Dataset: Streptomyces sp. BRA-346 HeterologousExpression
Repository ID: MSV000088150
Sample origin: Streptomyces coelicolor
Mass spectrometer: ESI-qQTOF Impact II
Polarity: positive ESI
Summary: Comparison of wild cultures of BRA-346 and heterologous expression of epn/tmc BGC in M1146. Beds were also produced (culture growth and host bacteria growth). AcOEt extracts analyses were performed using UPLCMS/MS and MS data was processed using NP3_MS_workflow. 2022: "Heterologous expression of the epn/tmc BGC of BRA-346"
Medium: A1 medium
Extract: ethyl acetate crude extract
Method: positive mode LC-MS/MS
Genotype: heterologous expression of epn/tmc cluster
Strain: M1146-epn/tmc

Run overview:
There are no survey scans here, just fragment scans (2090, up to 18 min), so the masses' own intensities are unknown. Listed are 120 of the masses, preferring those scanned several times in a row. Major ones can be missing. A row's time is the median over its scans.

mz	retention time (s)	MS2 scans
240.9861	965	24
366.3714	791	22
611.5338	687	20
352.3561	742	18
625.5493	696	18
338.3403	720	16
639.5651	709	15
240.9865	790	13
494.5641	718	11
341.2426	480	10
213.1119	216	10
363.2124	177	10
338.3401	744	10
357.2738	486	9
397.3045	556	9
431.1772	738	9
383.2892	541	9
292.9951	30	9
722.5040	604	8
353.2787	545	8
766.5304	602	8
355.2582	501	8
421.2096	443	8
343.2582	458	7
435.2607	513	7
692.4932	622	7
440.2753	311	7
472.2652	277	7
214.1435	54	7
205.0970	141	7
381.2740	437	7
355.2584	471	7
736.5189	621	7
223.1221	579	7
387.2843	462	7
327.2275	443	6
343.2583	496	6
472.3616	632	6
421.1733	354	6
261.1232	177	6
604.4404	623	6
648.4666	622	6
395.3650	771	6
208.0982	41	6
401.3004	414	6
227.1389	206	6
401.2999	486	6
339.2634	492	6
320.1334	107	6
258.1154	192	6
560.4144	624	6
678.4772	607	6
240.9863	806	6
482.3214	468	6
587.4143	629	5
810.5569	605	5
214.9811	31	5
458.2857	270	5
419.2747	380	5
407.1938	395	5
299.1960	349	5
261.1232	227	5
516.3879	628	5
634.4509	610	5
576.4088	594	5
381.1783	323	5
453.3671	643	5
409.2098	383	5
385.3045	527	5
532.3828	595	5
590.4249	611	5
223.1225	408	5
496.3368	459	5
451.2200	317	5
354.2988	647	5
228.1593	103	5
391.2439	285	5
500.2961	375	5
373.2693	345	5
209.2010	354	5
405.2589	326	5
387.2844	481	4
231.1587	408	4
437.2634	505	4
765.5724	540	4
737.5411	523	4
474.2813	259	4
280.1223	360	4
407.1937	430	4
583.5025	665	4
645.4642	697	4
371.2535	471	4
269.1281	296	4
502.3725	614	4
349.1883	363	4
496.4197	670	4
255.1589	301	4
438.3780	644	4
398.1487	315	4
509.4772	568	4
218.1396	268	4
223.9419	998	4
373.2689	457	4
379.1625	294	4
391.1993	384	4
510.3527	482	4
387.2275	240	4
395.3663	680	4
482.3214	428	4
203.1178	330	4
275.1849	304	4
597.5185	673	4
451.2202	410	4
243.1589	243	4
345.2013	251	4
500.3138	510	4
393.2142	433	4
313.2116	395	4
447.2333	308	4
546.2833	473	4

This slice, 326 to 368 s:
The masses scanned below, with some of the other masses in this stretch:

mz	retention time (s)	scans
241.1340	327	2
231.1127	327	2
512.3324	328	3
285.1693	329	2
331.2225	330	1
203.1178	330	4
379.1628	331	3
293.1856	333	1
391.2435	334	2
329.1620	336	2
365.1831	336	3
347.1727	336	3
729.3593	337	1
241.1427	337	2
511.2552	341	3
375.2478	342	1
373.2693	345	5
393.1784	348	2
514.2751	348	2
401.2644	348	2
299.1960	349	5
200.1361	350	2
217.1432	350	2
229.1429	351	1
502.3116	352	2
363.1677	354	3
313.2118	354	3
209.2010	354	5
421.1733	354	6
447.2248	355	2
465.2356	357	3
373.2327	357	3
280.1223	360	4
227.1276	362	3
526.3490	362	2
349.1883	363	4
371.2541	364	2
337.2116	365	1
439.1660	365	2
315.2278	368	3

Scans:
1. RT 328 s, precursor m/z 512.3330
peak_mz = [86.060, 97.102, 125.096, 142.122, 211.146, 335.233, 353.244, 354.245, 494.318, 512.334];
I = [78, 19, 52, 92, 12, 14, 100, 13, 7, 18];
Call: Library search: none. Tentative formulas, best first: C26H46N3O7+ 0.09. By mass alone: 97.102 C7H13+, 86.060 C4H8NO+.

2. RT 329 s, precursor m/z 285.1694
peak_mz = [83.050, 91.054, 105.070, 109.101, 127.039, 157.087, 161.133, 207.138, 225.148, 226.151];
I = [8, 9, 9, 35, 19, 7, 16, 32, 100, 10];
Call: Ion C15H25O5+, likely [M+H]+ of C15H24O5; structure open. (p = 0.98).
Annotated peaks:
m/z 83.050 C5H7O+
m/z 91.054 C7H7+
m/z 105.070 C8H9+
m/z 109.101 C8H13+
m/z 127.039 C6H7O3+
m/z 157.087 C8H13O3+
m/z 161.133 C12H17+
m/z 207.138 C13H19O2+
m/z 225.148 C13H21O3+

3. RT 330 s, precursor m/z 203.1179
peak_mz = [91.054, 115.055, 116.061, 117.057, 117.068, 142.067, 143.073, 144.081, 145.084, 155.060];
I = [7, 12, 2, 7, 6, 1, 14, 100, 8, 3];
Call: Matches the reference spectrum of N-Acetyltryptamine. Formula C12H14N2O, ion [M+H]+, structure c12ccccc1c(CCNC(C)=O)c[nH]2. Isomers are not excluded.
Annotated peaks:
m/z 91.054 C7H7+
m/z 115.055 C9H7+
m/z 117.068 C9H9+
m/z 144.081 C10H10N+ (piece *CCc1c[nH]c2ccccc12)
m/z 155.060 C10H7N2+

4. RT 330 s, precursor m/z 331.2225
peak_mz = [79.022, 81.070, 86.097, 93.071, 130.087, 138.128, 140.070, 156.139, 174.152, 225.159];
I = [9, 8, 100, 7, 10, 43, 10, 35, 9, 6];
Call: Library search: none. Tentative formulas, best first: C16H31N2O5+ 0.59. Top candidate: [M+H]+ of C16H30N2O5. Assuming C16H31N2O5+: assigned product ions: 225.159 C12H21N2O2+, 156.139 C9H18NO+, 140.070 C7H10NO2+, 138.128 C9H16N+, 130.087 C6H12NO2+, 86.097 C5H12N+, 81.070 C6H9+.

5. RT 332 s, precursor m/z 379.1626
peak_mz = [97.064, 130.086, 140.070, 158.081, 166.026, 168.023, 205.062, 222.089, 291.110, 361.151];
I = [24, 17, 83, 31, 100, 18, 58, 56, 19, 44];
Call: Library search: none. Tentative formulas, best first: C14H27N4O6S+ 0.11. Losses from the precursor: H2O to 361.151.

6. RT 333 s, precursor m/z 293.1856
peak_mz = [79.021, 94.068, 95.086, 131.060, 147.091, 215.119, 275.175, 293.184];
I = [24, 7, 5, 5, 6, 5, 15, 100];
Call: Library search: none. No confident formula. Losses from the precursor: H2O to 275.175. By mass alone: 95.086 C7H11+.

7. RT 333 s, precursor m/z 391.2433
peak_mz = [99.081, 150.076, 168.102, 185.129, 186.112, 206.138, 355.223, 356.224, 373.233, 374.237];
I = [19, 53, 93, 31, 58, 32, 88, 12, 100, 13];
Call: Ion C18H35N2O7+, likely [M+H]+ of C18H34N2O7; structure open. (p = 0.98).
Annotated peaks:
m/z 99.081 C6H11O+
m/z 150.076 C5H12NO4+
m/z 168.102 C9H14NO2+
m/z 185.129 C9H17N2O2+
m/z 186.112 C9H16NO3+
m/z 206.138 C9H20NO4+
m/z 355.223 C18H31N2O5+
m/z 373.233 C18H33N2O6+

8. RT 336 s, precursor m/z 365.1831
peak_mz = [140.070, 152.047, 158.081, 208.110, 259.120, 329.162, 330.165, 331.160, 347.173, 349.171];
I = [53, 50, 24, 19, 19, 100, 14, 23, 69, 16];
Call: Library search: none. No confident formula. Losses from the precursor: H2O to 347.173, 2 H2O to 329.162.

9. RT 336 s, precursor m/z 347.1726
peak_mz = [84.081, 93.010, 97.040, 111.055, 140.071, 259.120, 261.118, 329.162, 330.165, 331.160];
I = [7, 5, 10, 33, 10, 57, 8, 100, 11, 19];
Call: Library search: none. Tentative formulas, best first: C14H27N4O4S+ 0.13. Losses from the precursor: H2O to 329.162. By mass alone: 111.055 C5H7N2O+, 97.040 C4H5N2O+, 84.081 C5H10N+.

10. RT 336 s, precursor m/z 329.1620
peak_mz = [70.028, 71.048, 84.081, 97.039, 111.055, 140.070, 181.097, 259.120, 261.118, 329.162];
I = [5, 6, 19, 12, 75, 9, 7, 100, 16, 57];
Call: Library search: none. Tentative formulas, best first: C15H26N2O4P+ 0.18. By mass alone: 111.055 C5H7N2O+, 84.081 C5H10N+.

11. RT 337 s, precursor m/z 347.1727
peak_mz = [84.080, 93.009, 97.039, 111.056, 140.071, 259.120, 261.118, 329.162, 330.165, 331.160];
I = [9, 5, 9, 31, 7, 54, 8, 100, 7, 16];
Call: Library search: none. Tentative formulas, best first: C17H23N4O4+ 0.13. Losses from the precursor: H2O to 329.162. By mass alone: 111.056 C5H7N2O+, 97.039 C4H5N2O+, 84.080 C5H10N+.

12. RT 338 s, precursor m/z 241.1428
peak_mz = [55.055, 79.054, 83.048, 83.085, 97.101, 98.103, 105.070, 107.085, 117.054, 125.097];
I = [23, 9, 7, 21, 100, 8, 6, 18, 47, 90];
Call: Best ion formula, uncertain: C13H21O4+. (p = 0.84).
Annotated peaks:
m/z 55.055 C4H7+
m/z 79.054 C6H7+
m/z 83.048 C5H7O+
m/z 83.085 C6H11+
m/z 97.101 C7H13+
m/z 105.070 C8H9+
m/z 107.085 C8H11+
m/z 117.054 C5H9O3+
m/z 125.097 C8H13O+

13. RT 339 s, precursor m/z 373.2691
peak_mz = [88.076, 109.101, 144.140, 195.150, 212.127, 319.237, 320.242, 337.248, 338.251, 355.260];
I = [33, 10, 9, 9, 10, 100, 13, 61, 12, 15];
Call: Ion C19H37N2O5+, likely [M+H]+ of C19H36N2O5; structure open. (p = 0.75).
Annotated peaks:
m/z 88.076 C4H10NO+
m/z 109.101 C8H13+
m/z 195.150 C11H19N2O+
m/z 212.127 C11H18NO3+
m/z 319.237 C19H31N2O2+
m/z 337.248 C19H33N2O3+
m/z 355.260 C19H35N2O4+

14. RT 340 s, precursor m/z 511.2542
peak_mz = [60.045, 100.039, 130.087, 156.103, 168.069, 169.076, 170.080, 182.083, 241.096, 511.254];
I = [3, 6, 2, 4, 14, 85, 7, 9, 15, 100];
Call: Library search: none. No confident formula. By mass alone: 156.103 C8H14NO2+, 100.039 C4H6NO2+.

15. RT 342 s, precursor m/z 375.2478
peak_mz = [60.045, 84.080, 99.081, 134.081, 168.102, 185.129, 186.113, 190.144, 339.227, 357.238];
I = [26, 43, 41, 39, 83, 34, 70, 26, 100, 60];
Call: Best ion formula, uncertain: C18H35N2O6+. (p = 0.79).
Annotated peaks:
m/z 60.045 C2H6NO+
m/z 84.080 C5H10N+
m/z 99.081 C6H11O+
m/z 134.081 C5H12NO3+
m/z 168.102 C9H14NO2+
m/z 185.129 C9H17N2O2+
m/z 186.113 C9H16NO3+
m/z 190.144 C9H20NO3+
m/z 339.227 C18H31N2O4+
m/z 357.238 C18H33N2O5+

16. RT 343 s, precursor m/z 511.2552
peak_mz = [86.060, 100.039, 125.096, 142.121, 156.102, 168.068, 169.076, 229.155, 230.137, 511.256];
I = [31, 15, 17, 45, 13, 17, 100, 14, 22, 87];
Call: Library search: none. No confident formula. By mass alone: 86.060 C4H8NO+.

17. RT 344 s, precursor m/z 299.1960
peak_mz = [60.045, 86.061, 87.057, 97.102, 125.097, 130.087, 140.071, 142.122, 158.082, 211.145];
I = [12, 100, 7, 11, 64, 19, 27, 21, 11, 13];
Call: Best ion formula, uncertain: C15H27N2O4+. (p = 0.66).
Annotated peaks:
m/z 60.045 C2H6NO+
m/z 86.061 C4H8NO+
m/z 87.057 C3H7N2O+
m/z 97.102 C7H13+
m/z 125.097 C8H13O+
m/z 130.087 C6H12NO2+
m/z 140.071 C7H10NO2+
m/z 142.122 C8H16NO+
m/z 158.082 C7H12NO3+
m/z 211.145 C11H19N2O2+

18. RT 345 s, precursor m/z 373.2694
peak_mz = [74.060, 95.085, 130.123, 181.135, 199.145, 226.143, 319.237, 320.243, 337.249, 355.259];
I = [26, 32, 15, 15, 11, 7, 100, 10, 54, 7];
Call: Ion C19H37N2O5+, likely [M+H]+ of C19H36N2O5; structure open. (p = 0.81).
Annotated peaks:
m/z 74.060 C3H8NO+
m/z 95.085 C7H11+
m/z 130.123 C7H16NO+
m/z 181.135 C10H17N2O+
m/z 199.145 C10H19N2O2+
m/z 226.143 C12H20NO3+
m/z 319.237 C19H31N2O2+
m/z 337.249 C19H33N2O3+
m/z 355.259 C19H35N2O4+

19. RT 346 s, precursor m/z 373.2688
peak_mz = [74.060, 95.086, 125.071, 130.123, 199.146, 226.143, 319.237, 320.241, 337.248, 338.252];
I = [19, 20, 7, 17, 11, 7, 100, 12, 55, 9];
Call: Ion C19H37N2O5+, likely [M+H]+ of C19H36N2O5; structure open. (p = 0.81).
Annotated peaks:
m/z 74.060 C3H8NO+
m/z 95.086 C7H11+
m/z 125.071 C6H9N2O+
m/z 130.123 C7H16NO+
m/z 199.146 C10H19N2O2+
m/z 226.143 C12H20NO3+
m/z 319.237 C19H31N2O2+
m/z 337.248 C19H33N2O3+

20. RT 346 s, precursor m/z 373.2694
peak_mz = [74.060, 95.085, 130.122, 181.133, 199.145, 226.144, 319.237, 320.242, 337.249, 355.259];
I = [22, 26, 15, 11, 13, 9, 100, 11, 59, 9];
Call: Ion C19H37N2O5+, likely [M+H]+ of C19H36N2O5; structure open. (p = 0.81).
Annotated peaks:
m/z 74.060 C3H8NO+
m/z 95.085 C7H11+
m/z 130.122 C7H16NO+
m/z 181.133 C10H17N2O+
m/z 199.145 C10H19N2O2+
m/z 226.144 C12H20NO3+
m/z 319.237 C19H31N2O2+
m/z 337.249 C19H33N2O3+
m/z 355.259 C19H35N2O4+

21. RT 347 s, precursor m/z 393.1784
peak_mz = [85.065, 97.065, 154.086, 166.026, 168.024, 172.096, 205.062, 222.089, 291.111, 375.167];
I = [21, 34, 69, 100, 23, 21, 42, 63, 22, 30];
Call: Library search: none. Tentative formulas, best first: C15H29N4O6S+ 0.17. Losses from the precursor: H2O to 375.167.

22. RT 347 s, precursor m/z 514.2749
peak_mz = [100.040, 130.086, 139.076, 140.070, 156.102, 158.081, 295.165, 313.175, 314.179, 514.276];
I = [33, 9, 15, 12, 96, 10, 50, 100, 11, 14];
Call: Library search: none. Tentative formulas, best first: C24H40N3O9+ 0.11. By mass alone: 100.040 C4H6NO2+.

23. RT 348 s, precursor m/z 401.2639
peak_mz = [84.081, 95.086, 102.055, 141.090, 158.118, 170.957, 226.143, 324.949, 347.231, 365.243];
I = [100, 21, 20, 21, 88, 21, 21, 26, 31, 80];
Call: Ion C20H37N2O6+, likely [M+H]+ of C20H36N2O6; structure open. (p = 0.86).
Annotated peaks:
m/z 84.081 C5H10N+
m/z 95.086 C7H11+
m/z 102.055 C4H8NO2+
m/z 141.090 C8H13O2+
m/z 158.118 C8H16NO2+
m/z 226.143 C12H20NO3+
m/z 347.231 C20H31N2O3+
m/z 365.243 C20H33N2O4+

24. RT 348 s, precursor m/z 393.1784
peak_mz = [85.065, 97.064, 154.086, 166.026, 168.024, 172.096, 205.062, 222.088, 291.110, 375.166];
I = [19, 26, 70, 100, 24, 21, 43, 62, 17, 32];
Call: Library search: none. Tentative formulas, best first: C15H29N4O6S+ 0.17. Losses from the precursor: H2O to 375.166.

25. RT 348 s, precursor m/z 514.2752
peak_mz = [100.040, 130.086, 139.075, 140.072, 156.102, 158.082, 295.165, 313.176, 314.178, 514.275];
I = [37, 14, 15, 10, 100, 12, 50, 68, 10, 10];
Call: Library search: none. Tentative formulas, best first: C22H45NO10P+ 0.69; C27H41NNaO7+ 0.12; C24H40N3O9+ 0.10. Assuming C22H45NO10P+: assigned ions: 313.176 C13H30O6P+, 295.165 C13H28O5P+, 158.082 C7H12NO3+, 156.102 C8H14NO2+, 140.072 C7H10NO2+, 139.075 C8H11O2+, 130.086 C6H12NO2+, 100.040 C4H6NO2+.

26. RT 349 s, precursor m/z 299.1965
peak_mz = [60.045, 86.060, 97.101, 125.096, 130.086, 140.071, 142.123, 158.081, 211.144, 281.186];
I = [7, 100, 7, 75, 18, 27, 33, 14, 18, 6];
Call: Best ion formula, uncertain: C15H27N2O4+. (p = 0.66).
Annotated peaks:
m/z 60.045 C2H6NO+
m/z 86.060 C4H8NO+
m/z 97.101 C7H13+
m/z 125.096 C8H13O+
m/z 130.086 C6H12NO2+
m/z 140.071 C7H10NO2+
m/z 142.123 C8H16NO+
m/z 158.081 C7H12NO3+
m/z 211.144 C11H19N2O2+
m/z 281.186 C15H25N2O3+

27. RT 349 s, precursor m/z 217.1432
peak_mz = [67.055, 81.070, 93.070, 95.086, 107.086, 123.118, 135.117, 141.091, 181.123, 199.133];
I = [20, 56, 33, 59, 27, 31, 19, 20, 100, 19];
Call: Ion C11H21O4+, likely [M+H]+ of C11H20O4; structure open. (p = 0.95).
Annotated peaks:
m/z 67.055 C5H7+
m/z 81.070 C6H9+
m/z 93.070 C7H9+
m/z 95.086 C7H11+
m/z 107.086 C8H11+
m/z 123.118 C9H15+
m/z 135.117 C10H15+
m/z 141.091 C8H13O2+
m/z 181.123 C11H17O2+
m/z 199.133 C11H19O3+

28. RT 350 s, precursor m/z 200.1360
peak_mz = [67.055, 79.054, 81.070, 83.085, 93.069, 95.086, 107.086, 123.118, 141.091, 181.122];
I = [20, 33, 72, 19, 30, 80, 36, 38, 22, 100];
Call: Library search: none. No confident formula. By mass alone: 123.118 C9H15+.

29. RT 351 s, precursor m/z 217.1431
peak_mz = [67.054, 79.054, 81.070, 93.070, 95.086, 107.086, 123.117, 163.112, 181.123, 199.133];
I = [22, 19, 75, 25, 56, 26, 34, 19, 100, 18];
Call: Ion C11H21O4+, likely [M+H]+ of C11H20O4; structure open. (p = 0.95).
Annotated peaks:
m/z 67.054 C5H7+
m/z 79.054 C6H7+
m/z 81.070 C6H9+
m/z 93.070 C7H9+
m/z 95.086 C7H11+
m/z 107.086 C8H11+
m/z 123.117 C9H15+
m/z 163.112 C11H15O+
m/z 181.123 C11H17O2+
m/z 199.133 C11H19O3+

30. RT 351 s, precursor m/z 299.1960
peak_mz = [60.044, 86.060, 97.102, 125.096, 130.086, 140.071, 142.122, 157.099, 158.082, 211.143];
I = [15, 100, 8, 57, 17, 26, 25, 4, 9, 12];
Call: Best ion formula, uncertain: C15H27N2O4+. (p = 0.66).
Annotated peaks:
m/z 60.044 C2H6NO+
m/z 86.060 C4H8NO+
m/z 97.102 C7H13+
m/z 125.096 C8H13O+
m/z 130.086 C6H12NO2+
m/z 140.071 C7H10NO2+
m/z 142.122 C8H16NO+
m/z 158.082 C7H12NO3+
m/z 211.143 C11H19N2O2+

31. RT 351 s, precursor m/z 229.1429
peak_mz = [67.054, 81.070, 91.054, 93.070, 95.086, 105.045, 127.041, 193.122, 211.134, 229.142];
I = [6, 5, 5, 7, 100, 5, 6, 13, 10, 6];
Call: Ion C12H21O4+, likely [M+H]+ of C12H20O4; structure open. (p = 0.92).
Annotated peaks:
m/z 67.054 C5H7+
m/z 81.070 C6H9+
m/z 91.054 C7H7+
m/z 93.070 C7H9+
m/z 95.086 C7H11+
m/z 193.122 C12H17O2+
m/z 211.134 C12H19O3+
m/z 229.142 C12H21O4+ (precursor)

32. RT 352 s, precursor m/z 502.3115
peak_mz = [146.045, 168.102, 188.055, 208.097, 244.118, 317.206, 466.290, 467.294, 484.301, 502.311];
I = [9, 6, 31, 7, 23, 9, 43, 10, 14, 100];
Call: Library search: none. No confident formula. Losses from the precursor: H2O to 484.301, 2 H2O to 466.290.

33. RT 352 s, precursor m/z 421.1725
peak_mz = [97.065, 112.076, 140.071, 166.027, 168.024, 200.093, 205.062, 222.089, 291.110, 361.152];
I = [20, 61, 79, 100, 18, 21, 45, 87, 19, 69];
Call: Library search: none. No confident formula. Losses from the precursor: C2H4O2 to 361.152, C12H20O10 to 97.065.

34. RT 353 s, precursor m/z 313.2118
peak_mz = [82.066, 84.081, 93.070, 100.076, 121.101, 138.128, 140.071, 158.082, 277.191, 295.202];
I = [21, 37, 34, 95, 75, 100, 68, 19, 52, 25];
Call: Ion C16H29N2O4+, likely [M+H]+ of C16H28N2O4; structure open. (p = 0.84).
Annotated peaks:
m/z 82.066 C5H8N+
m/z 84.081 C5H10N+
m/z 93.070 C7H9+
m/z 100.076 C5H10NO+
m/z 121.101 C9H13+
m/z 138.128 C9H16N+
m/z 140.071 C7H10NO2+
m/z 158.082 C7H12NO3+
m/z 277.191 C16H25N2O2+
m/z 295.202 C16H27N2O3+

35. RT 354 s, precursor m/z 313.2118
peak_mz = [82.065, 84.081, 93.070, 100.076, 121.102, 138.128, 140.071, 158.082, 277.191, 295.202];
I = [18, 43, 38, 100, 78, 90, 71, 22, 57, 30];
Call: Ion C16H29N2O4+, likely [M+H]+ of C16H28N2O4; structure open. (p = 0.84).
Annotated peaks:
m/z 82.065 C5H8N+
m/z 84.081 C5H10N+
m/z 93.070 C7H9+
m/z 100.076 C5H10NO+
m/z 121.102 C9H13+
m/z 138.128 C9H16N+
m/z 140.071 C7H10NO2+
m/z 158.082 C7H12NO3+
m/z 277.191 C16H25N2O2+
m/z 295.202 C16H27N2O3+

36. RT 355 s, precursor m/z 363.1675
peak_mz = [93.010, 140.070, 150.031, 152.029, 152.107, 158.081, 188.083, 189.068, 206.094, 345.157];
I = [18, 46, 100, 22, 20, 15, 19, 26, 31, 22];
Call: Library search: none. Tentative formulas, best first: C14H27N4O5S+ 0.09. Losses from the precursor: H2O to 345.157.

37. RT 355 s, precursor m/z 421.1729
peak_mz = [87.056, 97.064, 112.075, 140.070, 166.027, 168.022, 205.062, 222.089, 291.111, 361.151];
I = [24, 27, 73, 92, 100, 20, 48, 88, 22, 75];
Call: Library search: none. No confident formula. Losses from the precursor: C2H4O2 to 361.151. By mass alone: 87.056 C3H7N2O+.

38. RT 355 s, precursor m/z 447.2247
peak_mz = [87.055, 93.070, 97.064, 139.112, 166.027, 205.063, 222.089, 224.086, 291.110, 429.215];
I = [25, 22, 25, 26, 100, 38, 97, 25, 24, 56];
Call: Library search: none. No confident formula. Losses from the precursor: H2O to 429.215. By mass alone: 93.070 C7H9+, 87.055 C3H7N2O+.

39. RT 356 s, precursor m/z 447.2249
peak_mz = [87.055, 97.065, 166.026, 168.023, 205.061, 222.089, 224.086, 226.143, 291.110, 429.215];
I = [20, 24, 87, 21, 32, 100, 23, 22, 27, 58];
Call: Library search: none. No confident formula. Losses from the precursor: H2O to 429.215. By mass alone: 87.055 C3H7N2O+.

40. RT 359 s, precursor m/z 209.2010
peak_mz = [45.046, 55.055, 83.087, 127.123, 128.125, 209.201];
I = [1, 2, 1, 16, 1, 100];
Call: Ion C13H25N2+, likely [M+H]+ of C13H24N2; structure open. (p = 0.84).
Annotated peaks:
m/z 55.055 C4H7+
m/z 83.087 C6H11+
m/z 127.123 C7H15N2+
m/z 209.201 C13H25N2+ (precursor)

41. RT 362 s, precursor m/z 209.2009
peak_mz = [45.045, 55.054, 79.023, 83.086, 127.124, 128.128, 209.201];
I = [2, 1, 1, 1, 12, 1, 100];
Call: Ion C13H25N2+, likely [M+H]+ of C13H24N2; structure open. (p = 0.86).
Annotated peaks:
m/z 55.054 C4H7+
m/z 83.086 C6H11+
m/z 127.124 C7H15N2+
m/z 209.201 C13H25N2+ (precursor)

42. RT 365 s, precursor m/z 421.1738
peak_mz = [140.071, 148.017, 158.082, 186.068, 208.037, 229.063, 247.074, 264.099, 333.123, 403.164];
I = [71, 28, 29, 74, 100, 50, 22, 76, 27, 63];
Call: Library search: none. Tentative formulas, best first: C16H29N4O7S+ 0.22. Losses from the precursor: H2O to 403.164.

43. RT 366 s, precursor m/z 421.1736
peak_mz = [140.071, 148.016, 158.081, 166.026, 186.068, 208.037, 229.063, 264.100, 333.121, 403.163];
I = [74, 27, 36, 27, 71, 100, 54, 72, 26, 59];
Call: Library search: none. Tentative formulas, best first: C16H29N4O7S+ 0.20. Losses from the precursor: H2O to 403.163.

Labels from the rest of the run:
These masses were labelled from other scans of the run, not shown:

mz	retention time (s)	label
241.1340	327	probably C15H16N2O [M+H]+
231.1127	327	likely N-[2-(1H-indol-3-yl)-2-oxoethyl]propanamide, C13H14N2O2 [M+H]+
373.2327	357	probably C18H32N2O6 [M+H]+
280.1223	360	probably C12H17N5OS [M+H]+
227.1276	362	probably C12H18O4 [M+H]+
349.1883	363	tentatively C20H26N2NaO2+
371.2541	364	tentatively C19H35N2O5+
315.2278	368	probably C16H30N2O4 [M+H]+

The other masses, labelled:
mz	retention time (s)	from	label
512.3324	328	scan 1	not assigned
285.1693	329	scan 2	probably C15H24O5 [M+H]+
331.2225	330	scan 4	not assigned
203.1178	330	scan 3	putatively N-Acetyltryptamine, C12H14N2O [M+H]+
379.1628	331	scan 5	not assigned
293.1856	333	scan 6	not assigned
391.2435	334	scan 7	probably C18H34N2O7 [M+H]+
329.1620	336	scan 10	not assigned
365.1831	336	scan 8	not assigned
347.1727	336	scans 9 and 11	not assigned
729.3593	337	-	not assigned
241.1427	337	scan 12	tentatively C13H21O4+
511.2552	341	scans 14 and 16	not assigned
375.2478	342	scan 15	tentatively C18H35N2O6+
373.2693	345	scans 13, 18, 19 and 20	probably C19H36N2O5 [M+H]+
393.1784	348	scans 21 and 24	not assigned
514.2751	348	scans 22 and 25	not assigned
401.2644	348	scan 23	probably C20H36N2O6 [M+H]+
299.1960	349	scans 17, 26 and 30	tentatively C15H27N2O4+
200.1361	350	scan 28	not assigned
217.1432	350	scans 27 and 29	probably C11H20O4 [M+H]+
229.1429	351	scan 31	probably C12H20O4 [M+H]+
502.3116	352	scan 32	not assigned
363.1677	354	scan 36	not assigned
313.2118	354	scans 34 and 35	probably C16H28N2O4 [M+H]+
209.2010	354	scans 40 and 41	probably C13H24N2 [M+H]+
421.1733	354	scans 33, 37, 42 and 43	not assigned
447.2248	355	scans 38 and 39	not assigned
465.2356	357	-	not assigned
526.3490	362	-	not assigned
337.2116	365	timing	probably [M+Na]+ of the molecule that gives 315.2278 (C16H30N2O4)
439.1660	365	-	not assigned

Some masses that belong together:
- At 368 s, 2 masses probably come from one molecule, C16H30N2O4: 315.2278 [M+H]+ and 337.2116 [M+Na]+.